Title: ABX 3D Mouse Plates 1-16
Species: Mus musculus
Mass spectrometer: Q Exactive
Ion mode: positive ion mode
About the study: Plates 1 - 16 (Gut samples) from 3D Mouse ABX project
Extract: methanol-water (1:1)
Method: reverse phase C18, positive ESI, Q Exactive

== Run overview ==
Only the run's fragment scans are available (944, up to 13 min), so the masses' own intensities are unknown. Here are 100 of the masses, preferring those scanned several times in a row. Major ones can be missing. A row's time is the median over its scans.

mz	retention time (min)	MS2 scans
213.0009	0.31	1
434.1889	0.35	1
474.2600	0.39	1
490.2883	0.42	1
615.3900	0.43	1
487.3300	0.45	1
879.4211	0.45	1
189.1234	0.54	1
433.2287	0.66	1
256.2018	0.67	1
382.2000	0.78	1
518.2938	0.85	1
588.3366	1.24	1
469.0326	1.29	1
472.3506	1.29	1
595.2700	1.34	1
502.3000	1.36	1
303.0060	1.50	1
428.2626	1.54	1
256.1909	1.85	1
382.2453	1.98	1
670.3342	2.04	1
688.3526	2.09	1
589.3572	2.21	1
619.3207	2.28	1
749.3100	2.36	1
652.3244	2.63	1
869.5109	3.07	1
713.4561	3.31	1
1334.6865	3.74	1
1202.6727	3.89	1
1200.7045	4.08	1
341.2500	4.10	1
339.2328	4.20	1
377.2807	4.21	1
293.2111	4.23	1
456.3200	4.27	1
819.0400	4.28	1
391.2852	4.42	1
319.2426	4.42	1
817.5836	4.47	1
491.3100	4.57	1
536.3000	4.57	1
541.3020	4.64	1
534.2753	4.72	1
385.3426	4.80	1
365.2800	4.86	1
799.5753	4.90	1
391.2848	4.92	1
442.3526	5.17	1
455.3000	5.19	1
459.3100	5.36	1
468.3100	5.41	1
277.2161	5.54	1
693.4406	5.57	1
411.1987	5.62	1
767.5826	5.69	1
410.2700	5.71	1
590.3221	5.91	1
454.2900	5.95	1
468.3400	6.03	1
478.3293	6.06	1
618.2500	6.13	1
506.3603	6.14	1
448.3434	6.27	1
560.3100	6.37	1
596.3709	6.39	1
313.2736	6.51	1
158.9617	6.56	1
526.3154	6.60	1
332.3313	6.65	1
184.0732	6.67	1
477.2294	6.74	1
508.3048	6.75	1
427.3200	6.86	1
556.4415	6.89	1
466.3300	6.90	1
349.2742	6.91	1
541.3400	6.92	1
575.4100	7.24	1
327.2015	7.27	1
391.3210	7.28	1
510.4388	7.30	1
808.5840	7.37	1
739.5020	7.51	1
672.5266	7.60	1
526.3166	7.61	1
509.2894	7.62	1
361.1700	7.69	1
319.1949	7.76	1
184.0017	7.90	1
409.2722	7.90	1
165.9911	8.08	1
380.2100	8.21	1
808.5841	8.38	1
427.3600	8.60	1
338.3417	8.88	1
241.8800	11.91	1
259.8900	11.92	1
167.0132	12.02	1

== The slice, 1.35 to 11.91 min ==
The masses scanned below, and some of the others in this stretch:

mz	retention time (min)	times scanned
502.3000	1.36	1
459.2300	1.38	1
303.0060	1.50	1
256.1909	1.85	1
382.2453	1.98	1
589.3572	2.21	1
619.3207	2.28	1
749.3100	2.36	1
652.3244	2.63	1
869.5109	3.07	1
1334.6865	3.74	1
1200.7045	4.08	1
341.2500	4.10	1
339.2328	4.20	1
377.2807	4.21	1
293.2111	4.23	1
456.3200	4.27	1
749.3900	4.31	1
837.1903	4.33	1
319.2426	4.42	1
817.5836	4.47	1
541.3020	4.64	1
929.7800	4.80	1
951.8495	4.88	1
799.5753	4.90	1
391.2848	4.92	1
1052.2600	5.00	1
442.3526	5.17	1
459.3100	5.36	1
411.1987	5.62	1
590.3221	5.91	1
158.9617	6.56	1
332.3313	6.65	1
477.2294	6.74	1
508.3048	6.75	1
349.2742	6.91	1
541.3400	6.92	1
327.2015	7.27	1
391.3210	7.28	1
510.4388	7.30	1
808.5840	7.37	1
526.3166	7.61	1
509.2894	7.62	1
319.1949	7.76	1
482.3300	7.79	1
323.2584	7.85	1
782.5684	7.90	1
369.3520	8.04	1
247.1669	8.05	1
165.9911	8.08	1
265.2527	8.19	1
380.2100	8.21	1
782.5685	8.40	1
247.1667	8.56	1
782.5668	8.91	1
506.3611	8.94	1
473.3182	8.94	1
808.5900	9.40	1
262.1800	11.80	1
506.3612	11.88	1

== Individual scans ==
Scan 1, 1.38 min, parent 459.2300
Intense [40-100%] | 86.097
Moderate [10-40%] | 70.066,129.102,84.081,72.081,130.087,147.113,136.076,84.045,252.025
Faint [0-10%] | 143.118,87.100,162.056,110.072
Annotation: Small ions: 147.113 C6H15N2O2+, 143.118 C7H15N2O+, 130.087 C6H12NO2+, 129.102 C6H13N2O+, 86.097 C5H12N+, 84.081 C5H10N+, 84.045 C4H6NO+, 72.081 C4H10N+, 70.066 C4H8N+.

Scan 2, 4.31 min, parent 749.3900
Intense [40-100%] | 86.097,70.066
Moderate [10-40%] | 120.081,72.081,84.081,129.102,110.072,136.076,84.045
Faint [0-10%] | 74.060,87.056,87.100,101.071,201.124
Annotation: Small ions: 136.076 C8H10NO+, 129.102 C6H13N2O+, 120.081 C8H10N+, 87.056 C3H7N2O+, 86.097 C5H12N+, 84.081 C5H10N+, 84.045 C4H6NO+, 74.060 C3H8NO+, 72.081 C4H10N+, 70.066 C4H8N+.

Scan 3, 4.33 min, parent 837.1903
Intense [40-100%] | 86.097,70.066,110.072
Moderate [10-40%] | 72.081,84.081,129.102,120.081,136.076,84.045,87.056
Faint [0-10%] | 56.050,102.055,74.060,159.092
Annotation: Small ions: 136.076 C8H10NO+, 129.102 C6H13N2O+, 120.081 C8H10N+, 110.072 C5H8N3+, 102.055 C4H8NO2+, 87.056 C3H7N2O+, 86.097 C5H12N+, 84.081 C5H10N+, 84.045 C4H6NO+, 72.081 C4H10N+, 70.066 C4H8N+, 56.050 C3H6N+.

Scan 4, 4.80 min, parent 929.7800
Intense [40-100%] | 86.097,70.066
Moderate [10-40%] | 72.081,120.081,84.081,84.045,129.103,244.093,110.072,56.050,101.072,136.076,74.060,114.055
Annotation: Small ions: 136.076 C8H10NO+, 129.103 C6H13N2O+, 120.081 C8H10N+, 114.055 C5H8NO2+, 110.072 C5H8N3+, 101.072 C4H9N2O+, 86.097 C5H12N+, 84.081 C5H10N+, 84.045 C4H6NO+, 74.060 C3H8NO+, 72.081 C4H10N+, 70.066 C4H8N+, 56.050 C3H6N+.

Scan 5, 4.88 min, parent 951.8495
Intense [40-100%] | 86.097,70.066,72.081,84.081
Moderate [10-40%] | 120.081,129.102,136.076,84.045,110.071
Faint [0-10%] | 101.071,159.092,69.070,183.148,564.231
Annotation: Small ions: 159.092 C10H11N2+, 136.076 C8H10NO+, 129.102 C6H13N2O+, 120.081 C8H10N+, 110.071 C5H8N3+, 101.071 C4H9N2O+, 86.097 C5H12N+, 84.081 C5H10N+, 84.045 C4H6NO+, 72.081 C4H10N+, 70.066 C4H8N+, 69.070 C5H9+.

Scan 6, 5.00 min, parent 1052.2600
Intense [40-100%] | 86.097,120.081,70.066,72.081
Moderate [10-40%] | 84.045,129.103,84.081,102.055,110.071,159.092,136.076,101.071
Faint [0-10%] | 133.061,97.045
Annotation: Small ions: 159.092 C10H11N2+, 136.076 C8H10NO+, 129.103 C6H13N2O+, 120.081 C8H10N+, 110.071 C5H8N3+, 102.055 C4H8NO2+, 101.071 C4H9N2O+, 86.097 C5H12N+, 84.081 C5H10N+, 84.045 C4H6NO+, 72.081 C4H10N+, 70.066 C4H8N+.

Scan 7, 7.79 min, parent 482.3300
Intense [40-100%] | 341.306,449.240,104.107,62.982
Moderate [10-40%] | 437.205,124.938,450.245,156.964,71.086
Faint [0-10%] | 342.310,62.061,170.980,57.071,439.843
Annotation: Best ion formula, uncertain: C27H48NO4S+. This spectrum alone may not be enough to confirm it.

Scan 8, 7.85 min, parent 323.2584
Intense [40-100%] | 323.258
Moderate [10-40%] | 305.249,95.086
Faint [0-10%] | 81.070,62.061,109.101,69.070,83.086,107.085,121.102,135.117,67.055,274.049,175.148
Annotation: The ion is C20H35O3+.
Ranked candidates for C20H34O3 [M+H]+:
CCCCCc1oc(CCCCCCCCC(=O)O)c(C)c1C: 0.17
9-(5-hexyl-3-methylfuran-2-yl)nonanoic acid, CCCCCCc1cc(C)c(CCCCCCCCC(=O)O)o1: 0.06
CCCc1oc(CCCCCCCCCCC(=O)O)c(C)c1C: 0.05
7-(5-heptyl-3,4-dimethylfuran-2-yl)heptanoic acid, CCCCCCCc1oc(CCCCCCC(=O)O)c(C)c1C: 0.04
none of these: 0.68
Peaks:
323.258: C20H35O3+ (precursor)
305.249: C20H33O2+ (H2O lost)
175.148: C13H19+
135.117: C10H15+
121.102: C9H13+
109.101: C8H13+
107.085: C8H11+
95.086: C7H11+
83.086: C6H11+
81.070: C6H9+
69.070: C5H9+
67.055: C5H7+

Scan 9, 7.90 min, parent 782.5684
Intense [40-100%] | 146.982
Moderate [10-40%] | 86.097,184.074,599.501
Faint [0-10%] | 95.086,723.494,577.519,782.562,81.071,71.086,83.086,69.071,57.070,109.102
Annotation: [M+Na]+ of PC 34:1, C42H82NO8P.
Peaks:
782.562: C42H82NNaO8P+ (precursor)
723.494: C39H73NaO8P+ (C3H9N lost)
599.501: C37H68NaO4+
146.982: C2H5NaO4P+
95.086: C7H11+
86.097: C5H12N+
81.071: C6H9+

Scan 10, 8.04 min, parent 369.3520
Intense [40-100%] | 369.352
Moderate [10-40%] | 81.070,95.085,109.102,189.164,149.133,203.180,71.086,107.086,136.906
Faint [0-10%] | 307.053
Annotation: Best ion formula, uncertain: C27H45+.
Peaks:
369.352: C27H45+ (precursor)
203.180: C15H23+
189.164: C14H21+
149.133: C11H17+
109.102: C8H13+
107.086: C8H11+
95.085: C7H11+
81.070: C6H9+
71.086: C5H11+

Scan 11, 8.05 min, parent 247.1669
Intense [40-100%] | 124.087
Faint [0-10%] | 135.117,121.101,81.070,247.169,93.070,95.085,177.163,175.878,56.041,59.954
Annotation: The ion is C12H19N6+.
Peaks:
247.169: C12H19N6+ (precursor)
124.087: C6H10N3+
81.070: C6H9+

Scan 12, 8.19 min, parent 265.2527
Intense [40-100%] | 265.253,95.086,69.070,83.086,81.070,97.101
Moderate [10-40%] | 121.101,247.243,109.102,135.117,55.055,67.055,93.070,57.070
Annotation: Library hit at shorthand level: FA 18:1 | C18H34O2 | [M+H-H2O]+.
Peaks:
265.253: C18H33O+ (precursor)
247.243: C18H31+ (H2O lost)
135.117: C10H15+
121.101: C9H13+
109.102: C8H13+
97.101: C7H13+
95.086: C7H11+
93.070: C7H9+
83.086: C6H11+
81.070: C6H9+
69.070: C5H9+
67.055: C5H7+
57.070: C4H9+
55.055: C4H7+

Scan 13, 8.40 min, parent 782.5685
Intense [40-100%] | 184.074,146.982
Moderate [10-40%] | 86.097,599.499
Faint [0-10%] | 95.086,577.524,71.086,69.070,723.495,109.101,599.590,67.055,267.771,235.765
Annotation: The ion is C42H82NNaO8P+.
Peaks:
599.499: C37H68NaO4+
146.982: C2H5NaO4P+
95.086: C7H11+
86.097: C5H12N+
71.086: C5H11+
69.070: C5H9+

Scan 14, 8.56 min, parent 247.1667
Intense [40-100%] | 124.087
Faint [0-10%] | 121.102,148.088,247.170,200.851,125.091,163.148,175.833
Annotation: The ion is C12H19N6+.
Peaks:
124.087: C6H10N3+

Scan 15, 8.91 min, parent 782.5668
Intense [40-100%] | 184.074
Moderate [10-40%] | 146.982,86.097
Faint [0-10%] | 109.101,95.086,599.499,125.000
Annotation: The ion is C42H82NNaO8P+.
Peaks:
146.982: C2H5NaO4P+
86.097: C5H12N+

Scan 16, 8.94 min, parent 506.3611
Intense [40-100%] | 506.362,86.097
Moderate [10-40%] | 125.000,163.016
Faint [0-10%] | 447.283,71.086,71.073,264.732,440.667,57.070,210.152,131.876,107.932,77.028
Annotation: The ion is C26H53NO6P+.
Peaks:
506.362: C26H53NO6P+ (precursor)
163.016: C5H8O4P+
125.000: C2H6O4P+
86.097: C5H12N+
71.086: C5H11+
57.070: C4H9+

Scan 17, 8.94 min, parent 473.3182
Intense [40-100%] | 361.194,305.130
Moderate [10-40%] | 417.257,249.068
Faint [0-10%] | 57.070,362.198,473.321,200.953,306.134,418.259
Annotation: C29H46O3P+; most likely C29H45O3P as [M+H]+. No structure assigned.
Ranked candidates for C29H45O3P [M+H]+:
CC(C)(C)c1ccc(OP(C)(=O)Oc2ccc(C(C)(C)C)cc2C(C)(C)C)c(C(C)(C)C)c1: 0.25
bis(2,4-ditert-butylphenyl) methyl phosphite, COP(Oc1ccc(C(C)(C)C)cc1C(C)(C)C)Oc1ccc(C(C)(C)C)cc1C(C)(C)C: 0.14
Cc1cc(C(C)(C)C)c(OP(O)Oc2ccc(C(C)(C)C)cc2C(C)(C)C)c(C(C)(C)C)c1: 0.11
none of these: 0.50
Peaks:
473.321: C29H46O3P+ (precursor)
417.257: C25H38O3P+ (C4H8 lost)
361.194: C21H30O3P+
305.130: C17H22O3P+
249.068: C13H14O3P+
57.070: C4H9+

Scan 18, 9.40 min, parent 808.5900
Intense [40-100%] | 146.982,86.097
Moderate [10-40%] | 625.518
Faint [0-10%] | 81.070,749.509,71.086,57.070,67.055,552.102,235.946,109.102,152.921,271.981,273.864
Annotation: Small ions: 86.097 C5H12N+, 81.070 C6H9+, 71.086 C5H11+, 57.070 C4H9+.

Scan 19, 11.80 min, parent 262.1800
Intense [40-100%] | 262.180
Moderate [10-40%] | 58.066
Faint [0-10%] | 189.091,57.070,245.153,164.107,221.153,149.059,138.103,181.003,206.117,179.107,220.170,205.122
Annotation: The ion is C16H24NO2+.
Peaks:
262.180: C16H24NO2+ (precursor)
245.153: C16H21O2+ (NH3 lost)
221.153: C14H21O2+ (C2H3N lost)
220.170: C14H22NO+ (C2H2O lost)
206.117: C12H16NO2+ (C4H8 lost)
205.122: C13H17O2+ (C3H7N lost)
189.091: C12H13O2+ (C4H11N lost)
179.107: C11H15O2+ (C5H9N lost)
164.107: C10H14NO+ (C6H10O lost)
149.059: C9H9O2+
58.066: C3H8N+
57.070: C4H9+

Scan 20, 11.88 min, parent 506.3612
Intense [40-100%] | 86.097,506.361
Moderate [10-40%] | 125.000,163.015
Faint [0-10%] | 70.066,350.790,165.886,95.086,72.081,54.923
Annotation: The ion is C26H53NO6P+.
Peaks:
506.361: C26H53NO6P+ (precursor)
163.015: C5H8O4P+
125.000: C2H6O4P+
95.086: C7H11+
86.097: C5H12N+
72.081: C4H10N+
70.066: C4H8N+

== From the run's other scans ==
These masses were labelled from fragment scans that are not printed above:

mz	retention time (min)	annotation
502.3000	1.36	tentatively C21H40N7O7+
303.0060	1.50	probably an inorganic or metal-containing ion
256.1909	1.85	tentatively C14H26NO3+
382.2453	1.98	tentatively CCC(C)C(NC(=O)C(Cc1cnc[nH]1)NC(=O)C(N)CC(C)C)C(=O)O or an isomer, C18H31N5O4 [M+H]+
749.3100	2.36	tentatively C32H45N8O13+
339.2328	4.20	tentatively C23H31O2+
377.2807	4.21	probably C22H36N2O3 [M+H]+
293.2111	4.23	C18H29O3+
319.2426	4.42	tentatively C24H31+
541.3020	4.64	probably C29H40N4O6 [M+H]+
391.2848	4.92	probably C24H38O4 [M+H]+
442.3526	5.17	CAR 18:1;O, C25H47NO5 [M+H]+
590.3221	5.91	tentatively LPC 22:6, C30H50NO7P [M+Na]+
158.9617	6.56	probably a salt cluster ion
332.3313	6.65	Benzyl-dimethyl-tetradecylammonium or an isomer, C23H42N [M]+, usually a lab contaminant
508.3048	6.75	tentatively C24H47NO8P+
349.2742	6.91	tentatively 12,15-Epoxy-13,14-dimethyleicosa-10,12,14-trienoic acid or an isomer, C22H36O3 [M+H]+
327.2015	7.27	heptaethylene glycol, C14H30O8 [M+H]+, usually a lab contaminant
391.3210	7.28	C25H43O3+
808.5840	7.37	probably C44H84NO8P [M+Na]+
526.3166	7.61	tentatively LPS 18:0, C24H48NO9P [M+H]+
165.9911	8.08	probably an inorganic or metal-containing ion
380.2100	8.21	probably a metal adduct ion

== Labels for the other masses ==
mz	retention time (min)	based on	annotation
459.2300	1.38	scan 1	unassigned
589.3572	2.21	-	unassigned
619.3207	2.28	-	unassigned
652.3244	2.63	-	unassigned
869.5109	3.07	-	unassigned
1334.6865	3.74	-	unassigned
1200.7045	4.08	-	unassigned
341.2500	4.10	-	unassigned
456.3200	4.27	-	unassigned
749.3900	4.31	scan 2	unassigned
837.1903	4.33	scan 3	unassigned
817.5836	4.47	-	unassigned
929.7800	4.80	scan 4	unassigned
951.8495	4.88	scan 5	unassigned
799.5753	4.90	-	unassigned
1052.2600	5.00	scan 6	unassigned
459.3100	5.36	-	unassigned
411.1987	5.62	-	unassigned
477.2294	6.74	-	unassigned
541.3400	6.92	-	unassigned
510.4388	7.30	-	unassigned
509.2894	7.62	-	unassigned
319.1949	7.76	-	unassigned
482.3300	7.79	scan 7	tentatively C27H48NO4S+
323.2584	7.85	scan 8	C20H35O3+
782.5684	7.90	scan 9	PC 34:1, C42H82NO8P [M+Na]+
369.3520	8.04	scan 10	tentatively C27H45+
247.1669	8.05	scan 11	C12H19N6+
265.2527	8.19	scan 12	putatively FA 18:1, C18H34O2 [M+H-H2O]+
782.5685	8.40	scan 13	C42H82NNaO8P+
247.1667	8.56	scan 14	C12H19N6+
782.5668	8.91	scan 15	C42H82NNaO8P+
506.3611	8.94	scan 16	C26H53NO6P+
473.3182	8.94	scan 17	probably C29H45O3P [M+H]+
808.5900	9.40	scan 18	unassigned
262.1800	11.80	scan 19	C16H24NO2+
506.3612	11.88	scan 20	C26H53NO6P+